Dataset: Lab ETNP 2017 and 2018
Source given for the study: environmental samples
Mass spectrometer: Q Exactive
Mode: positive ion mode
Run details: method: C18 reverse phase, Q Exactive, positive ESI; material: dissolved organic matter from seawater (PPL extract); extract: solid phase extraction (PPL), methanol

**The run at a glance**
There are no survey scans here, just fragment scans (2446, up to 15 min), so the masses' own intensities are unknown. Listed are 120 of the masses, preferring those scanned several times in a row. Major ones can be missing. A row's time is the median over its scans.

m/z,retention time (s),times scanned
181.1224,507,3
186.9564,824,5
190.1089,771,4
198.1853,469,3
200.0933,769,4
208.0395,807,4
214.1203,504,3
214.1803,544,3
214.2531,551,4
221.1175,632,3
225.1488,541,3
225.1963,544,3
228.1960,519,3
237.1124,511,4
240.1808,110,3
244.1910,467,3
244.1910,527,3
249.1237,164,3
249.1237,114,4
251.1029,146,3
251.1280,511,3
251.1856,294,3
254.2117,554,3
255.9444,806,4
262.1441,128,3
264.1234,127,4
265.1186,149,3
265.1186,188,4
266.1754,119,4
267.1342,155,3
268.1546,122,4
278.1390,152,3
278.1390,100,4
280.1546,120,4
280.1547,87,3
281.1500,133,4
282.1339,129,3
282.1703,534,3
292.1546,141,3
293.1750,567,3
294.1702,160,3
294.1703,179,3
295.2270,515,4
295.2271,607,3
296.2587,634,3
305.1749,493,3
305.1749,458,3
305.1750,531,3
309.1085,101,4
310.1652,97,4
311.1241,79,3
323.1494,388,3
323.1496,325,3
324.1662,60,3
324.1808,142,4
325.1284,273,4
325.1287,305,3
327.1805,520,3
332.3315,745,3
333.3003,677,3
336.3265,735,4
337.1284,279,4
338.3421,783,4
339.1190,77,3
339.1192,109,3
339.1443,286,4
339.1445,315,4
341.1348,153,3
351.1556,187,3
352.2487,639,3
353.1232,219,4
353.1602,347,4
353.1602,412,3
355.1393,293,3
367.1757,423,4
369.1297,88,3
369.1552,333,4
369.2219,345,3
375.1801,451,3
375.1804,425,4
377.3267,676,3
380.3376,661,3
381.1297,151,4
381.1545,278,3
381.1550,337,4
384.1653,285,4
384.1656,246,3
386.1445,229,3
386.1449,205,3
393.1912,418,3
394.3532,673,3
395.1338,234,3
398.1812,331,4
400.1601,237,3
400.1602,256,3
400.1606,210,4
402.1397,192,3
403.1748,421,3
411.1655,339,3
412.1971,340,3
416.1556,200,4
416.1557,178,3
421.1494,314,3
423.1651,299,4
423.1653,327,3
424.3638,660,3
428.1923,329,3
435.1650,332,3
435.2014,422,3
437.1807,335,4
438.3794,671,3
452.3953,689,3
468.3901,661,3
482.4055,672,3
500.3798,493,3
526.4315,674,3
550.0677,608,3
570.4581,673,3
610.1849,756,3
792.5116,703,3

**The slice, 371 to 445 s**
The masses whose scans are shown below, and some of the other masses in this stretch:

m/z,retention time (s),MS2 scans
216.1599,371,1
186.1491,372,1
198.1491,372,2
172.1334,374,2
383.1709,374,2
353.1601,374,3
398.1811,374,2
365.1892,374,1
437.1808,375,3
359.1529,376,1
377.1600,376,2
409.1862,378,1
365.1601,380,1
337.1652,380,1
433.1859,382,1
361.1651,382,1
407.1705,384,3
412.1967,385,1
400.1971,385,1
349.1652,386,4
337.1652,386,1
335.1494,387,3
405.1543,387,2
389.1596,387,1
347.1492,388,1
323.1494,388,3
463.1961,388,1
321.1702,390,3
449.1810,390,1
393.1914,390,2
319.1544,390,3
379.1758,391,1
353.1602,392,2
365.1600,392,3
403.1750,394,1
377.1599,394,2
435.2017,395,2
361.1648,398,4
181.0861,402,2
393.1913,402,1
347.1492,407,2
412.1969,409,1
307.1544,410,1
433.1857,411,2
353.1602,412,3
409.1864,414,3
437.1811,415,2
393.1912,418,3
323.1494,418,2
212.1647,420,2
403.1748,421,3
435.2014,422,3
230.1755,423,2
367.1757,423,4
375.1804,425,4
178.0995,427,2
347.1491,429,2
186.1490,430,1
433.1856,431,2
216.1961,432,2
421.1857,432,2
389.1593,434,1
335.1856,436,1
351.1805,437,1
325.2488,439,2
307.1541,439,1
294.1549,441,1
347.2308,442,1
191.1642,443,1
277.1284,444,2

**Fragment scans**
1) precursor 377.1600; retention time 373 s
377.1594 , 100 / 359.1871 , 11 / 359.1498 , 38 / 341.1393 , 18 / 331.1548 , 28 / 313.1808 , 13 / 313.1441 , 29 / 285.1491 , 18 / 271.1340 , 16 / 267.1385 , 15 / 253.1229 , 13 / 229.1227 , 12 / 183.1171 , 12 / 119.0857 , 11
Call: The ion is C20H25O7+.
Fragment ions: 119.0857 C9H11+ | 183.1171 C14H15+ | 229.1227 C15H17O2+ | 253.1229 C17H17O2+ | 267.1385 C18H19O2+ | 271.1340 C17H19O3+ | 285.1491 C18H21O3+ loss of C2H4O4 | 313.1441 C19H21O4+ loss of CH2O2 + H2O | 331.1548 C19H23O5+ loss of CH2O2 | 341.1393 C20H21O5+ loss of 2 H2O | 359.1498 C20H23O6+ loss of H2O | 377.1594 C20H25O7+ (precursor)

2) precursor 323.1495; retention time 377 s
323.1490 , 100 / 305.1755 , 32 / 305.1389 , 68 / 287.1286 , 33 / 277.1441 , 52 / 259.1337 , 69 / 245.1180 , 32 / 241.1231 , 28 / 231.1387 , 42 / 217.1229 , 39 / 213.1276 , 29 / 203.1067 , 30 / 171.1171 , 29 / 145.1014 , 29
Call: Likely formula C17H22O6 ([M+H]+, ion C17H23O6+).
Fragment ions: 145.1014 C11H13+ | 171.1171 C13H15+ | 203.1067 C13H15O2+ | 213.1276 C15H17O+ | 217.1229 C14H17O2+ | 231.1387 C15H19O2+ loss of C2H4O4 | 241.1231 C16H17O2+ | 245.1180 C15H17O3+ loss of C2H6O3 | 259.1337 C16H19O3+ loss of CH2O2 + H2O | 277.1441 C16H21O4+ loss of CH2O2 | 287.1286 C17H19O4+ loss of 2 H2O | 305.1389 C17H21O5+ loss of H2O | 323.1490 C17H23O6+ (precursor)

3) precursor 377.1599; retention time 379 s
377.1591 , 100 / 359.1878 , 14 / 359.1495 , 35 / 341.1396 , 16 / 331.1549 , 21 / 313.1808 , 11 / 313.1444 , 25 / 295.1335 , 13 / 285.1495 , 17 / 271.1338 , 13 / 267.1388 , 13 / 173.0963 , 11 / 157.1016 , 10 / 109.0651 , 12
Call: The ion is C20H25O7+.
Fragment ions: 109.0651 C7H9O+ | 157.1016 C12H13+ | 173.0963 C12H13O+ | 267.1388 C18H19O2+ | 271.1338 C17H19O3+ | 285.1495 C18H21O3+ loss of C2H4O4 | 295.1335 C19H19O3+ | 313.1444 C19H21O4+ loss of CH2O2 + H2O | 331.1549 C19H23O5+ loss of CH2O2 | 341.1396 C20H21O5+ loss of 2 H2O | 359.1495 C20H23O6+ loss of H2O | 377.1591 C20H25O7+ (precursor)

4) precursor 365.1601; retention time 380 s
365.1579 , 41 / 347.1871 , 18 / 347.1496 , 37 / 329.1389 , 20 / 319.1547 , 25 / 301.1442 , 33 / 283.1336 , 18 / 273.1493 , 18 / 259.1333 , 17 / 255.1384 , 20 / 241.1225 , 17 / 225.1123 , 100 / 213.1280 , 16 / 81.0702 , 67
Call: The ion is C19H25O7+.
Fragment ions: 81.0702 C6H9+ | 213.1280 C15H17O+ | 225.1123 C12H17O4+ | 241.1225 C16H17O2+ | 255.1384 C17H19O2+ | 259.1333 C16H19O3+ | 273.1493 C17H21O3+ loss of C2H4O4 | 283.1336 C18H19O3+ | 301.1442 C18H21O4+ loss of CH2O2 + H2O | 319.1547 C18H23O5+ loss of CH2O2 | 329.1389 C19H21O5+ loss of 2 H2O | 347.1496 C19H23O6+ loss of H2O | 365.1579 C19H25O7+ (precursor)

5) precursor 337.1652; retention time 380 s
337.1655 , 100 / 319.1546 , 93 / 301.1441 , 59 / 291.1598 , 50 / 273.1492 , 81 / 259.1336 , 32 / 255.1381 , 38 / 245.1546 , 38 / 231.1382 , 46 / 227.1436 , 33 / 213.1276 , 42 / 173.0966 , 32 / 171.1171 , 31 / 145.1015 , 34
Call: The ion is C18H25O6+.
Fragment ions: 145.1015 C11H13+ | 171.1171 C13H15+ | 173.0966 C12H13O+ | 213.1276 C15H17O+ | 227.1436 C16H19O+ | 231.1382 C15H19O2+ | 245.1546 C16H21O2+ loss of C2H4O4 | 255.1381 C17H19O2+ | 259.1336 C16H19O3+ loss of C2H6O3 | 273.1492 C17H21O3+ loss of CH2O2 + H2O | 291.1598 C17H23O4+ loss of CH2O2 | 301.1441 C18H21O4+ loss of 2 H2O | 319.1546 C18H23O5+ loss of H2O | 337.1655 C18H25O6+ (precursor)

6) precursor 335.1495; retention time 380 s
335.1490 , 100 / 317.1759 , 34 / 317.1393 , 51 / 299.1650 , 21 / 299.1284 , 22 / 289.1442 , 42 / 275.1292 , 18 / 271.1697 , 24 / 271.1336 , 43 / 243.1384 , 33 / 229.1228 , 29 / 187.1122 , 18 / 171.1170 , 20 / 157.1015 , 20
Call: The ion is C18H23O6+.
Fragment ions: 157.1015 C12H13+ | 171.1170 C13H15+ | 187.1122 C13H15O+ | 229.1228 C15H17O2+ | 243.1384 C16H19O2+ loss of C2H4O4 | 271.1336 C17H19O3+ loss of CH2O2 + H2O | 275.1292 C16H19O4+ loss of C2H4O2 | 289.1442 C17H21O4+ loss of CH2O2 | 299.1284 C18H19O4+ loss of 2 H2O | 317.1393 C18H21O5+ loss of H2O | 335.1490 C18H23O6+ (precursor)

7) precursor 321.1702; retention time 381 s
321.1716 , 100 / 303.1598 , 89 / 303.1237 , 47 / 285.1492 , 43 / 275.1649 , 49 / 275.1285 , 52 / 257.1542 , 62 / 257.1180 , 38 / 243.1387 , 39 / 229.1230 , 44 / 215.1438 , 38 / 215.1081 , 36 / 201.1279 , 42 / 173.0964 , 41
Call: Likely formula C18H24O5 ([M+H]+, ion C18H25O5+).
Fragment ions: 173.0964 C12H13O+ | 201.1279 C14H17O+ | 215.1438 C15H19O+ | 229.1230 C15H17O2+ loss of C3H8O3 | 243.1387 C16H19O2+ loss of C2H6O3 | 257.1180 C16H17O3+ | 257.1542 C17H21O2+ loss of CH2O2 + H2O | 275.1285 C16H19O4+ loss of C2H6O | 275.1649 C17H23O3+ loss of CH2O2 | 285.1492 C18H21O3+ loss of 2 H2O | 303.1598 C18H23O4+ loss of H2O | 321.1716 C18H25O5+ (precursor)

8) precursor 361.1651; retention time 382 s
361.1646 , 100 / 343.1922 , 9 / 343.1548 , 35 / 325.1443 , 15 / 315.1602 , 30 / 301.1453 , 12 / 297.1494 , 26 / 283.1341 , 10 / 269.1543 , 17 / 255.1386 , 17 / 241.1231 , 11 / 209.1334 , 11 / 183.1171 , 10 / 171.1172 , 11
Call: The ion is C20H25O6+.
Fragment ions: 171.1172 C13H15+ | 183.1171 C14H15+ | 209.1334 C16H17+ | 241.1231 C16H17O2+ | 255.1386 C17H19O2+ | 269.1543 C18H21O2+ loss of C2H4O4 | 283.1341 C18H19O3+ loss of C2H6O3 | 297.1494 C19H21O3+ loss of CH2O2 + H2O | 315.1602 C19H23O4+ loss of CH2O2 | 325.1443 C20H21O4+ loss of 2 H2O | 343.1548 C20H23O5+ loss of H2O | 361.1646 C20H25O6+ (precursor)

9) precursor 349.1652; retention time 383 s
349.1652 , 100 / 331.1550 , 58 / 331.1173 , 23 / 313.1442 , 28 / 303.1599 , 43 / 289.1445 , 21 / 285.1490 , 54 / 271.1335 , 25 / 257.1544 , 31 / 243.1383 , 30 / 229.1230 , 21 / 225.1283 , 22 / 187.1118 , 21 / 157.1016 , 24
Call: The ion is C19H25O6+.
Fragment ions: 157.1016 C12H13+ | 187.1118 C13H15O+ | 225.1283 C16H17O+ | 229.1230 C15H17O2+ | 243.1383 C16H19O2+ | 257.1544 C17H21O2+ loss of C2H4O4 | 271.1335 C17H19O3+ loss of C2H6O3 | 285.1490 C18H21O3+ loss of CH2O2 + H2O | 289.1445 C17H21O4+ loss of C2H4O2 | 303.1599 C18H23O4+ loss of CH2O2 | 313.1442 C19H21O4+ loss of 2 H2O | 331.1550 C19H23O5+ loss of H2O | 349.1652 C19H25O6+ (precursor)

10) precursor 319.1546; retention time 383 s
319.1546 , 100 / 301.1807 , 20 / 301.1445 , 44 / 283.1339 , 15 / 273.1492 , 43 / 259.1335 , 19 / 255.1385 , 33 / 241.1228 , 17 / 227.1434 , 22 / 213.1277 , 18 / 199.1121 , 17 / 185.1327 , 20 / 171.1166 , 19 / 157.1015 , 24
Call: The ion is C18H23O5+.
Fragment ions: 157.1015 C12H13+ | 171.1166 C13H15+ | 185.1327 C14H17+ | 199.1121 C14H15O+ | 213.1277 C15H17O+ | 227.1434 C16H19O+ loss of C2H4O4 | 241.1228 C16H17O2+ loss of C2H6O3 | 255.1385 C17H19O2+ loss of CH2O2 + H2O | 259.1335 C16H19O3+ loss of C2H4O2 | 273.1492 C17H21O3+ loss of CH2O2 | 283.1339 C18H19O3+ loss of 2 H2O | 301.1445 C18H21O4+ loss of H2O | 319.1546 C18H23O5+ (precursor)

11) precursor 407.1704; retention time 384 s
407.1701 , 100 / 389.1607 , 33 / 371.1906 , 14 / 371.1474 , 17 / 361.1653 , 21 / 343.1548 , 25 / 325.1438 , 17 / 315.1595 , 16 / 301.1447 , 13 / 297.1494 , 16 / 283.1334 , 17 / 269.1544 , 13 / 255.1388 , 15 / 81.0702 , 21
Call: Likely formula C21H26O8 ([M+H]+, ion C21H27O8+).
Fragment ions: 81.0702 C6H9+ | 255.1388 C17H19O2+ | 269.1544 C18H21O2+ | 283.1334 C18H19O3+ | 297.1494 C19H21O3+ | 301.1447 C18H21O4+ | 315.1595 C19H23O4+ loss of C2H4O4 | 325.1438 C20H21O4+ | 343.1548 C20H23O5+ loss of CH2O2 + H2O | 361.1653 C20H25O6+ loss of CH2O2 | 389.1607 C21H25O7+ loss of H2O | 407.1701 C21H27O8+ (precursor)

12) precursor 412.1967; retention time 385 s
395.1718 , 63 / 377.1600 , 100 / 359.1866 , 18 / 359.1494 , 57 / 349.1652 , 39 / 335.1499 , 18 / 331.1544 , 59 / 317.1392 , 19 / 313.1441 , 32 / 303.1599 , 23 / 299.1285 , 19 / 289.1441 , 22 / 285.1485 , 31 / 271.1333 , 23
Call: Likely formula C20H26O8 ([M+NH4]+, ion C20H30NO8+).
Fragment ions: 271.1333 C17H19O3+ | 285.1485 C18H21O3+ | 289.1441 C17H21O4+ | 299.1285 C18H19O4+ | 303.1599 C18H23O4+ | 313.1441 C19H21O4+ | 317.1392 C18H21O5+ | 331.1544 C19H23O5+ | 335.1499 C18H23O6+ loss of C2H7NO2 | 349.1652 C19H25O6+ loss of CH5NO2 | 359.1494 C20H23O6+ loss of 2 H2O + NH3 | 377.1600 C20H25O7+ loss of H2O + NH3 | 395.1718 C20H27O8+ loss of NH3

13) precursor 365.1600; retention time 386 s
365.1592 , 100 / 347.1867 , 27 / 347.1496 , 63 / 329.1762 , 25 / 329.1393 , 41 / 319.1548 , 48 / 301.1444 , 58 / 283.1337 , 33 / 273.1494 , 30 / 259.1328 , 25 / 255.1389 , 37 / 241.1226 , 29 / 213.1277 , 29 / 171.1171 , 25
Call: The ion is C19H25O7+.
Fragment ions: 171.1171 C13H15+ | 213.1277 C15H17O+ | 241.1226 C16H17O2+ | 255.1389 C17H19O2+ | 259.1328 C16H19O3+ | 273.1494 C17H21O3+ loss of C2H4O4 | 283.1337 C18H19O3+ | 301.1444 C18H21O4+ loss of CH2O2 + H2O | 319.1548 C18H23O5+ loss of CH2O2 | 329.1393 C19H21O5+ loss of 2 H2O | 347.1496 C19H23O6+ loss of H2O | 365.1592 C19H25O7+ (precursor)

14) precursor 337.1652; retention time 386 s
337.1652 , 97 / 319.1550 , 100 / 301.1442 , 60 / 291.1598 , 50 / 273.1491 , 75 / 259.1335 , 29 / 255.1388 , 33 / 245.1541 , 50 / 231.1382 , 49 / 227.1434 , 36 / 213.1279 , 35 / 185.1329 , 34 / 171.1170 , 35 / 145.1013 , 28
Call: The ion is C18H25O6+.
Fragment ions: 145.1013 C11H13+ | 171.1170 C13H15+ | 185.1329 C14H17+ | 213.1279 C15H17O+ | 227.1434 C16H19O+ | 231.1382 C15H19O2+ | 245.1541 C16H21O2+ loss of C2H4O4 | 255.1388 C17H19O2+ | 259.1335 C16H19O3+ loss of C2H6O3 | 273.1491 C17H21O3+ loss of CH2O2 + H2O | 291.1598 C17H23O4+ loss of CH2O2 | 301.1442 C18H21O4+ loss of 2 H2O | 319.1550 C18H23O5+ loss of H2O | 337.1652 C18H25O6+ (precursor)

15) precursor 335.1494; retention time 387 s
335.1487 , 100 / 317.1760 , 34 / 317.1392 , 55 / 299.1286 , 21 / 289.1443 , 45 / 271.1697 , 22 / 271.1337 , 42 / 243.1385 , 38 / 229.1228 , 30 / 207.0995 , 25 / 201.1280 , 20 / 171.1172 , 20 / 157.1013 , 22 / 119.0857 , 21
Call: The ion is C18H23O6+.
Fragment ions: 119.0857 C9H11+ | 157.1013 C12H13+ | 171.1172 C13H15+ | 201.1280 C14H17O+ | 229.1228 C15H17O2+ | 243.1385 C16H19O2+ loss of C2H4O4 | 271.1337 C17H19O3+ loss of CH2O2 + H2O | 289.1443 C17H21O4+ loss of CH2O2 | 299.1286 C18H19O4+ loss of 2 H2O | 317.1392 C18H21O5+ loss of H2O | 335.1487 C18H23O6+ (precursor)

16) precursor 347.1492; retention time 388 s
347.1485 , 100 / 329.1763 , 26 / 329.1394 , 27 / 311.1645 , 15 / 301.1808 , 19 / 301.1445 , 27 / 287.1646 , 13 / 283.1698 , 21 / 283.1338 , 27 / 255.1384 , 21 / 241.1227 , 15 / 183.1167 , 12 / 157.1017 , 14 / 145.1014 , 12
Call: The ion is C19H23O6+.
Fragment ions: 145.1014 C11H13+ | 157.1017 C12H13+ | 183.1167 C14H15+ | 241.1227 C16H17O2+ | 255.1384 C17H19O2+ loss of C2H4O4 | 283.1338 C18H19O3+ loss of CH2O2 + H2O | 301.1445 C18H21O4+ loss of CH2O2 | 329.1394 C19H21O5+ loss of H2O | 347.1485 C19H23O6+ (precursor)

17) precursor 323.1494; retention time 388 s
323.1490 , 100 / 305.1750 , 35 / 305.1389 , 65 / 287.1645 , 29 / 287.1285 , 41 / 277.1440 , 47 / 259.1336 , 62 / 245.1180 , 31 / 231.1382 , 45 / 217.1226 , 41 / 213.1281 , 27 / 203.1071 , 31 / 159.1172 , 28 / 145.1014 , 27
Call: The ion is C17H23O6+.
Fragment ions: 145.1014 C11H13+ | 159.1172 C12H15+ | 203.1071 C13H15O2+ | 213.1281 C15H17O+ | 217.1226 C14H17O2+ | 231.1382 C15H19O2+ loss of C2H4O4 | 245.1180 C15H17O3+ loss of C2H6O3 | 259.1336 C16H19O3+ loss of CH2O2 + H2O | 277.1440 C16H21O4+ loss of CH2O2 | 287.1285 C17H19O4+ loss of 2 H2O | 305.1389 C17H21O5+ loss of H2O | 323.1490 C17H23O6+ (precursor)

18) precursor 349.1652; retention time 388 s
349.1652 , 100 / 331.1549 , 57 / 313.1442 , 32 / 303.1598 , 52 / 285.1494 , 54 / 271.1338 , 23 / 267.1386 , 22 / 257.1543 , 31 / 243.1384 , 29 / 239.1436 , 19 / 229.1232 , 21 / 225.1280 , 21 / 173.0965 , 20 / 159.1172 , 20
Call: The ion is C19H25O6+.
Fragment ions: 159.1172 C12H15+ | 173.0965 C12H13O+ | 225.1280 C16H17O+ | 229.1232 C15H17O2+ | 239.1436 C17H19O+ | 243.1384 C16H19O2+ | 257.1543 C17H21O2+ loss of C2H4O4 | 267.1386 C18H19O2+ | 271.1338 C17H19O3+ loss of C2H6O3 | 285.1494 C18H21O3+ loss of CH2O2 + H2O | 303.1598 C18H23O4+ loss of CH2O2 | 313.1442 C19H21O4+ loss of 2 H2O | 331.1549 C19H23O5+ loss of H2O | 349.1652 C19H25O6+ (precursor)

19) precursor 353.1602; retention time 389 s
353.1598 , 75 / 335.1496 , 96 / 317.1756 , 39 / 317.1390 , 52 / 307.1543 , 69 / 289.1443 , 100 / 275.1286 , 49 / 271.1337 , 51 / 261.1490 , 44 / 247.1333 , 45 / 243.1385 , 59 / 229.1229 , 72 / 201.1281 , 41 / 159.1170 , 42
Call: Likely formula C18H24O7 ([M+H]+, ion C18H25O7+).
Fragment ions: 159.1170 C12H15+ | 201.1281 C14H17O+ | 229.1229 C15H17O2+ | 243.1385 C16H19O2+ | 247.1333 C15H19O3+ | 261.1490 C16H21O3+ loss of C2H4O4 | 271.1337 C17H19O3+ | 275.1286 C16H19O4+ loss of C2H6O3 | 289.1443 C17H21O4+ loss of CH2O2 + H2O | 307.1543 C17H23O5+ loss of CH2O2 | 317.1390 C18H21O5+ loss of 2 H2O | 335.1496 C18H23O6+ loss of H2O | 353.1598 C18H25O7+ (precursor)

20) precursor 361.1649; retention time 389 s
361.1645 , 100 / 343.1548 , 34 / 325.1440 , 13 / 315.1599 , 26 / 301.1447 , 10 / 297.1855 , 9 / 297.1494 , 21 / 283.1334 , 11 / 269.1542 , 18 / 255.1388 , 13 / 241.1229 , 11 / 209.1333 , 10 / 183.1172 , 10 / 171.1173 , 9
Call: The ion is C20H25O6+.
Fragment ions: 171.1173 C13H15+ | 183.1172 C14H15+ | 209.1333 C16H17+ | 241.1229 C16H17O2+ | 255.1388 C17H19O2+ | 269.1542 C18H21O2+ loss of C2H4O4 | 283.1334 C18H19O3+ loss of C2H6O3 | 297.1494 C19H21O3+ loss of CH2O2 + H2O | 301.1447 C18H21O4+ loss of C2H4O2 | 315.1599 C19H23O4+ loss of CH2O2 | 325.1440 C20H21O4+ loss of 2 H2O | 343.1548 C20H23O5+ loss of H2O | 361.1645 C20H25O6+ (precursor)

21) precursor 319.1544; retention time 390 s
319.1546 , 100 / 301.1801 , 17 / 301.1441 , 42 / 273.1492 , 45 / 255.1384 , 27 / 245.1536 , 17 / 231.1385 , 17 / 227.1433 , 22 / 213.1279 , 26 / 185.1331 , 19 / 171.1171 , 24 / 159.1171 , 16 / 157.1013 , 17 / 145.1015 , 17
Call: The ion is C18H23O5+.
Fragment ions: 145.1015 C11H13+ | 157.1013 C12H13+ | 159.1171 C12H15+ | 171.1171 C13H15+ | 185.1331 C14H17+ | 213.1279 C15H17O+ | 227.1433 C16H19O+ loss of C2H4O4 | 231.1385 C15H19O2+ loss of C3H4O3 | 245.1536 C16H21O2+ loss of C2H2O3 | 255.1384 C17H19O2+ loss of CH2O2 + H2O | 273.1492 C17H21O3+ loss of CH2O2 | 301.1441 C18H21O4+ loss of H2O | 319.1546 C18H23O5+ (precursor)

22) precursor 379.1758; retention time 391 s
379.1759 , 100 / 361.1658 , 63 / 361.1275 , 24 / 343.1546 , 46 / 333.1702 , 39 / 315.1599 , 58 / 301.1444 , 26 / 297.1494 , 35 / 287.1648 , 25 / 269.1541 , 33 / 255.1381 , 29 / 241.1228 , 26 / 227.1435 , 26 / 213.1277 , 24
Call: Likely formula C20H26O7 ([M+H]+, ion C20H27O7+).
Fragment ions: 213.1277 C15H17O+ | 227.1435 C16H19O+ | 241.1228 C16H17O2+ | 255.1381 C17H19O2+ | 269.1541 C18H21O2+ | 287.1648 C18H23O3+ loss of C2H4O4 | 297.1494 C19H21O3+ | 301.1444 C18H21O4+ loss of C2H6O3 | 315.1599 C19H23O4+ loss of CH2O2 + H2O | 333.1702 C19H25O5+ loss of CH2O2 | 343.1546 C20H23O5+ loss of 2 H2O | 361.1658 C20H25O6+ loss of H2O | 379.1759 C20H27O7+ (precursor)

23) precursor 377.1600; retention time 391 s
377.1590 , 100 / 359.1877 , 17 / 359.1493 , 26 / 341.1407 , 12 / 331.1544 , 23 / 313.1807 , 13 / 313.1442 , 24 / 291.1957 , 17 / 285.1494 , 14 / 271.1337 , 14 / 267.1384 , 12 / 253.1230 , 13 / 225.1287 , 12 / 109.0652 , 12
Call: The ion is C20H25O7+.
Fragment ions: 109.0652 C7H9O+ | 225.1287 C16H17O+ | 253.1230 C17H17O2+ | 267.1384 C18H19O2+ | 271.1337 C17H19O3+ | 285.1494 C18H21O3+ loss of C2H4O4 | 313.1442 C19H21O4+ loss of CH2O2 + H2O | 331.1544 C19H23O5+ loss of CH2O2 | 359.1493 C20H23O6+ loss of H2O | 377.1590 C20H25O7+ (precursor)

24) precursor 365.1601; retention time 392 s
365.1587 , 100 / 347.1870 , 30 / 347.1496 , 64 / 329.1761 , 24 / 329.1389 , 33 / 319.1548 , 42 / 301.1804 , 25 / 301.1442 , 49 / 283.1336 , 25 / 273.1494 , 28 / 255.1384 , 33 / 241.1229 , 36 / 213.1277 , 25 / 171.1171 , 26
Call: Likely formula C19H24O7 ([M+H]+, ion C19H25O7+).
Fragment ions: 171.1171 C13H15+ | 213.1277 C15H17O+ | 241.1229 C16H17O2+ | 255.1384 C17H19O2+ | 273.1494 C17H21O3+ loss of C2H4O4 | 283.1336 C18H19O3+ | 301.1442 C18H21O4+ loss of CH2O2 + H2O | 319.1548 C18H23O5+ loss of CH2O2 | 329.1389 C19H21O5+ loss of 2 H2O | 347.1496 C19H23O6+ loss of H2O | 365.1587 C19H25O7+ (precursor)

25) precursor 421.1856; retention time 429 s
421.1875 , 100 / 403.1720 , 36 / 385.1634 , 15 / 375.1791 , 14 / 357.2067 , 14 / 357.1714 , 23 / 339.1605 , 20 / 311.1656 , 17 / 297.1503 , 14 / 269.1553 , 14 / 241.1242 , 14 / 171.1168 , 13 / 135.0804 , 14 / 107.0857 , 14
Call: Likely formula C22H28O8 ([M+H]+, ion C22H29O8+).
Fragment ions: 107.0857 C8H11+ | 135.0804 C9H11O+ | 171.1168 C13H15+ | 339.1605 C21H23O4+ | 421.1875 C22H29O8+ (precursor)

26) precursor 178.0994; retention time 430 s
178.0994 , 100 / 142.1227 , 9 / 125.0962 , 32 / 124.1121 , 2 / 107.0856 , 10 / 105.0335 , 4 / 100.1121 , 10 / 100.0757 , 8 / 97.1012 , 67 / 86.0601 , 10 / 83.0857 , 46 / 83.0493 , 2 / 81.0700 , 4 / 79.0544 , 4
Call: Tentatively 8-chlorooctanamide, NC(=O)CCCCCCCCl (C8H16ClNO, [M+H]+). Class: Fatty Acyls.
Candidates for C8H16ClNO [M+H]+, with the chance of each: 0.64 8-chlorooctanamide, NC(=O)CCCCCCCCl | 0.36 not listed
Fragment ions: 79.0544 C6H7+ | 81.0700 C6H9+ | 83.0857 C6H11+ loss of C2H6ClNO | 86.0601 C4H8NO+ loss of C4H9Cl | 97.1012 C7H13+ loss of CH4ClNO | 100.0757 C5H10NO+ loss of C3H7Cl | 100.1121 C6H14N+ loss of C2H3ClO | 142.1227 C8H16NO+ loss of HCl | 178.0994 C8H17ClNO+ (precursor)

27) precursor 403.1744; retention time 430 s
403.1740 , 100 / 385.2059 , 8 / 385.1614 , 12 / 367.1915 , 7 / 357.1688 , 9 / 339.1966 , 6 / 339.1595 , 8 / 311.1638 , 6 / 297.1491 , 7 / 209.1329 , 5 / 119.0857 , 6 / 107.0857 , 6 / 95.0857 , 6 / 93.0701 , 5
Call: Best ion formula, uncertain: C22H27O7+. This scan alone may not settle the call.
Fragment ions: 93.0701 C7H9+ | 95.0857 C7H11+ | 107.0857 C8H11+ | 119.0857 C9H11+ | 209.1329 C16H17+ | 297.1491 C19H21O3+ | 311.1638 C20H23O3+ loss of C2H4O4 | 339.1595 C21H23O4+ loss of CH2O2 + H2O | 403.1740 C22H27O7+ (precursor)

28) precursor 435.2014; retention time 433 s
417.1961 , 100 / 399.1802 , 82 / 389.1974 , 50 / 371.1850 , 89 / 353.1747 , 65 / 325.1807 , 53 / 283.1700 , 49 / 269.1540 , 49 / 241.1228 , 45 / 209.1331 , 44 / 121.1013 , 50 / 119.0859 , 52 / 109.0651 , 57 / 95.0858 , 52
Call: Likely formula C23H30O8 ([M+H]+, ion C23H31O8+).
Fragment ions: 95.0858 C7H11+ | 109.0651 C7H9O+ | 119.0859 C9H11+ | 121.1013 C9H13+ | 209.1331 C16H17+ | 241.1228 C16H17O2+ | 269.1540 C18H21O2+ | 283.1700 C19H23O2+ | 325.1807 C21H25O3+ | 353.1747 C22H25O4+ | 371.1850 C22H27O5+ loss of CH2O2 + H2O | 389.1974 C22H29O6+ loss of CH2O2 | 399.1802 C23H27O6+ loss of 2 H2O

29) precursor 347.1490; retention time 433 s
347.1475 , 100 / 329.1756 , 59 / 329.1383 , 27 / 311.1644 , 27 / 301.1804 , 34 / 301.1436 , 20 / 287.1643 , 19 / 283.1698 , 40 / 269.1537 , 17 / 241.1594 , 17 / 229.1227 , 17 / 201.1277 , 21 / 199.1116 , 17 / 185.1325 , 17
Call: Likely formula C19H22O6 ([M+H]+, ion C19H23O6+).
Fragment ions: 185.1325 C14H17+ | 199.1116 C14H15O+ | 201.1277 C14H17O+ | 229.1227 C15H17O2+ | 241.1594 C17H21O+ | 269.1537 C18H21O2+ loss of CH2O4 | 301.1436 C18H21O4+ loss of CH2O2 | 329.1383 C19H21O5+ loss of H2O | 347.1475 C19H23O6+ (precursor)

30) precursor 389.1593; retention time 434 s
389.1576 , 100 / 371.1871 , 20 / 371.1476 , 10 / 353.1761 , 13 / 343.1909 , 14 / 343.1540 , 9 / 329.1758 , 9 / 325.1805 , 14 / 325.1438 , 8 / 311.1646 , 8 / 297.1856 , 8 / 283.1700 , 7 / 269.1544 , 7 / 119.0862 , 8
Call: Best ion formula, uncertain: C19H26NaO7+.
Fragment ions: 119.0862 C9H11+ | 269.1544 C18H21O2+ | 371.1476 C19H24NaO6+ loss of H2O | 389.1576 C19H26NaO7+ (precursor)

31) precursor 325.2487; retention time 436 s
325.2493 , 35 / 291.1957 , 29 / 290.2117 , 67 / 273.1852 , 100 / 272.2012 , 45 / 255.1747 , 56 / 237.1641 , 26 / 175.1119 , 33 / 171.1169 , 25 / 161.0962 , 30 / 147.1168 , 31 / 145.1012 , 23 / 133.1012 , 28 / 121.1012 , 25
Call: Best ion formula, uncertain: C18H33N2O3+. Another ion of the same compound would help confirm this.
Fragment ions: 121.1012 C9H13+ | 133.1012 C10H13+ | 145.1012 C11H13+ | 147.1168 C11H15+ | 161.0962 C11H13O+ | 171.1169 C13H15+ | 175.1119 C12H15O+ | 272.2012 C18H26NO+ loss of 2 H2O + NH3 | 290.2117 C18H28NO2+ loss of H2O + NH3 | 325.2493 C18H33N2O3+ (precursor)

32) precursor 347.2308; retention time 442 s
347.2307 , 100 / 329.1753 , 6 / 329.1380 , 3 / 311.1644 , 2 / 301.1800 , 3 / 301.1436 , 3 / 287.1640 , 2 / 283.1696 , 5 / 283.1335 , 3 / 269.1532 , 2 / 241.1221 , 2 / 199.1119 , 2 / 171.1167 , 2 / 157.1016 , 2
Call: Fragments with one fitting formula: 171.1167 C13H15+.

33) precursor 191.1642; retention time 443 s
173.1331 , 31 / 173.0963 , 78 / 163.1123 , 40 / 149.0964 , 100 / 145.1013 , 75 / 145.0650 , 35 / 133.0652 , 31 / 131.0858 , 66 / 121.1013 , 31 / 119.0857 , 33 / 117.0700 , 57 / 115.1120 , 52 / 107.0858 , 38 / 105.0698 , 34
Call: Likely formula C10H22O3 ([M+H]+, ion C10H23O3+). Much of the strong signal is not assigned to this ion.

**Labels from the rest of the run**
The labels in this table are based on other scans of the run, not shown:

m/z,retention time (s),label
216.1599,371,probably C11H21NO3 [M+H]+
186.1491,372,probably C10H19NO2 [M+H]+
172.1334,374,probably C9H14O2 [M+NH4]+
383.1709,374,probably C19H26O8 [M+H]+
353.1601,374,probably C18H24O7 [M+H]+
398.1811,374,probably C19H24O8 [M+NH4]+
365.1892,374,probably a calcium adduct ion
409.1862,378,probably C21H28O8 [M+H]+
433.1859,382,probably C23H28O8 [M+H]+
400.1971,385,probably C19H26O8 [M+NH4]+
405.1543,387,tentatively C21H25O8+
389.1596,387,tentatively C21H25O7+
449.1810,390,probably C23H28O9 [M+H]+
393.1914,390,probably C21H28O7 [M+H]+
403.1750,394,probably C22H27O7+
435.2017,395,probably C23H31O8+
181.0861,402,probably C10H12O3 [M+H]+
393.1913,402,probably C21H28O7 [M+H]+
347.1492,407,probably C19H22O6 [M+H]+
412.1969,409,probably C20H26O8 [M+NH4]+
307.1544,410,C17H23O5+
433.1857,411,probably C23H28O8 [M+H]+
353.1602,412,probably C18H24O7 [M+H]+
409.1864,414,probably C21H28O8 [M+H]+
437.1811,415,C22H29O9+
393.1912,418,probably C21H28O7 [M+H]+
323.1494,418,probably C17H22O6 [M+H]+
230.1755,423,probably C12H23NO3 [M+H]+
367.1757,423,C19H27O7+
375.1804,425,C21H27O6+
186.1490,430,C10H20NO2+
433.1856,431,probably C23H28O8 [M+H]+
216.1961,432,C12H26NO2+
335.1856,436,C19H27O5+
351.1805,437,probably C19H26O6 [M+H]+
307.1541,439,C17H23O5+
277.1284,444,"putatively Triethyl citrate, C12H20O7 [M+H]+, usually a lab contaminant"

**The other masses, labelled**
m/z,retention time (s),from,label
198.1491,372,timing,probably [M+H-H2O]+ of the molecule that gives 216.1599 (C11H21NO3)
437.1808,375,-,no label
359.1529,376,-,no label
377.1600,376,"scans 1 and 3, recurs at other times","C20H25O7+ (perhaps background, or a peak's tail)"
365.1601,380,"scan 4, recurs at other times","C19H25O7+ (perhaps background, or a peak's tail)"
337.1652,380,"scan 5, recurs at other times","C18H25O6+ (perhaps background, or a peak's tail)"
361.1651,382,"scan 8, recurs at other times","C20H25O6+ (perhaps background, or a peak's tail)"
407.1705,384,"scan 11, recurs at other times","probably C21H26O8 [M+H]+ (perhaps background, or a peak's tail)"
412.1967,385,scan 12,probably C20H26O8 [M+NH4]+
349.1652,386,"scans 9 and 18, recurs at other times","C19H25O6+ (perhaps background, or a peak's tail)"
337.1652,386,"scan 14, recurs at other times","C18H25O6+ (perhaps background, or a peak's tail)"
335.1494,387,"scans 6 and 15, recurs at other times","C18H23O6+ (perhaps background, or a peak's tail)"
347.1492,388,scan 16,C19H23O6+
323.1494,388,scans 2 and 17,probably C17H22O6 [M+H]+
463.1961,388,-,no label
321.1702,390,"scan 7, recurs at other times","probably C18H24O5 [M+H]+ (perhaps background, or a peak's tail)"
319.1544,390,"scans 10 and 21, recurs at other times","C18H23O5+ (perhaps background, or a peak's tail)"
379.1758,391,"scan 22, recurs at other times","probably C20H26O7 [M+H]+ (perhaps background, or a peak's tail)"
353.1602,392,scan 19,probably C18H24O7 [M+H]+
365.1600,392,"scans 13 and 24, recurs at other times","probably C19H24O7 [M+H]+ (perhaps background, or a peak's tail)"
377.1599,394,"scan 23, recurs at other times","C20H25O7+ (perhaps background, or a peak's tail)"
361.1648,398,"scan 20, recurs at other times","C20H25O6+ (perhaps background, or a peak's tail)"
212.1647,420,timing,probably [M+H-H2O]+ of the molecule that gives 230.1755 (C12H23NO3)
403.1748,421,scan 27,tentatively C22H27O7+
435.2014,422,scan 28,probably C23H30O8 [M+H]+
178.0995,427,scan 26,"tentatively 8-chlorooctanamide, C8H16ClNO [M+H]+"
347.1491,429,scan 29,probably C19H22O6 [M+H]+
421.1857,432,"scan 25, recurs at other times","probably C22H28O8 [M+H]+ (perhaps background, or a peak's tail)"
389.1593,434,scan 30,tentatively C19H26NaO7+
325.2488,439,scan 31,tentatively C18H33N2O3+
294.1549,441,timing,"probably [M+NH4]+ of the molecule that gives 277.1284 (putatively Triethyl citrate), usually a lab contaminant"
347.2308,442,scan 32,no label
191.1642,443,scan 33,probably C10H22O3 [M+H]+ (the spectrum may be mixed)

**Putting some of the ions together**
- At 371 s, 2 masses probably come from one molecule, C11H21NO3: 216.1599 [M+H]+ and 198.1491 [M+H-H2O]+.
- At 423 s, 2 masses probably come from one molecule, C12H23NO3: 230.1755 [M+H]+ and 212.1647 [M+H-H2O]+.
- At 444 s, 2 masses probably come from one molecule, putatively Triethyl citrate (C12H20O7), usually a lab contaminant: 277.1284 [M+H]+ and 294.1549 [M+NH4]+.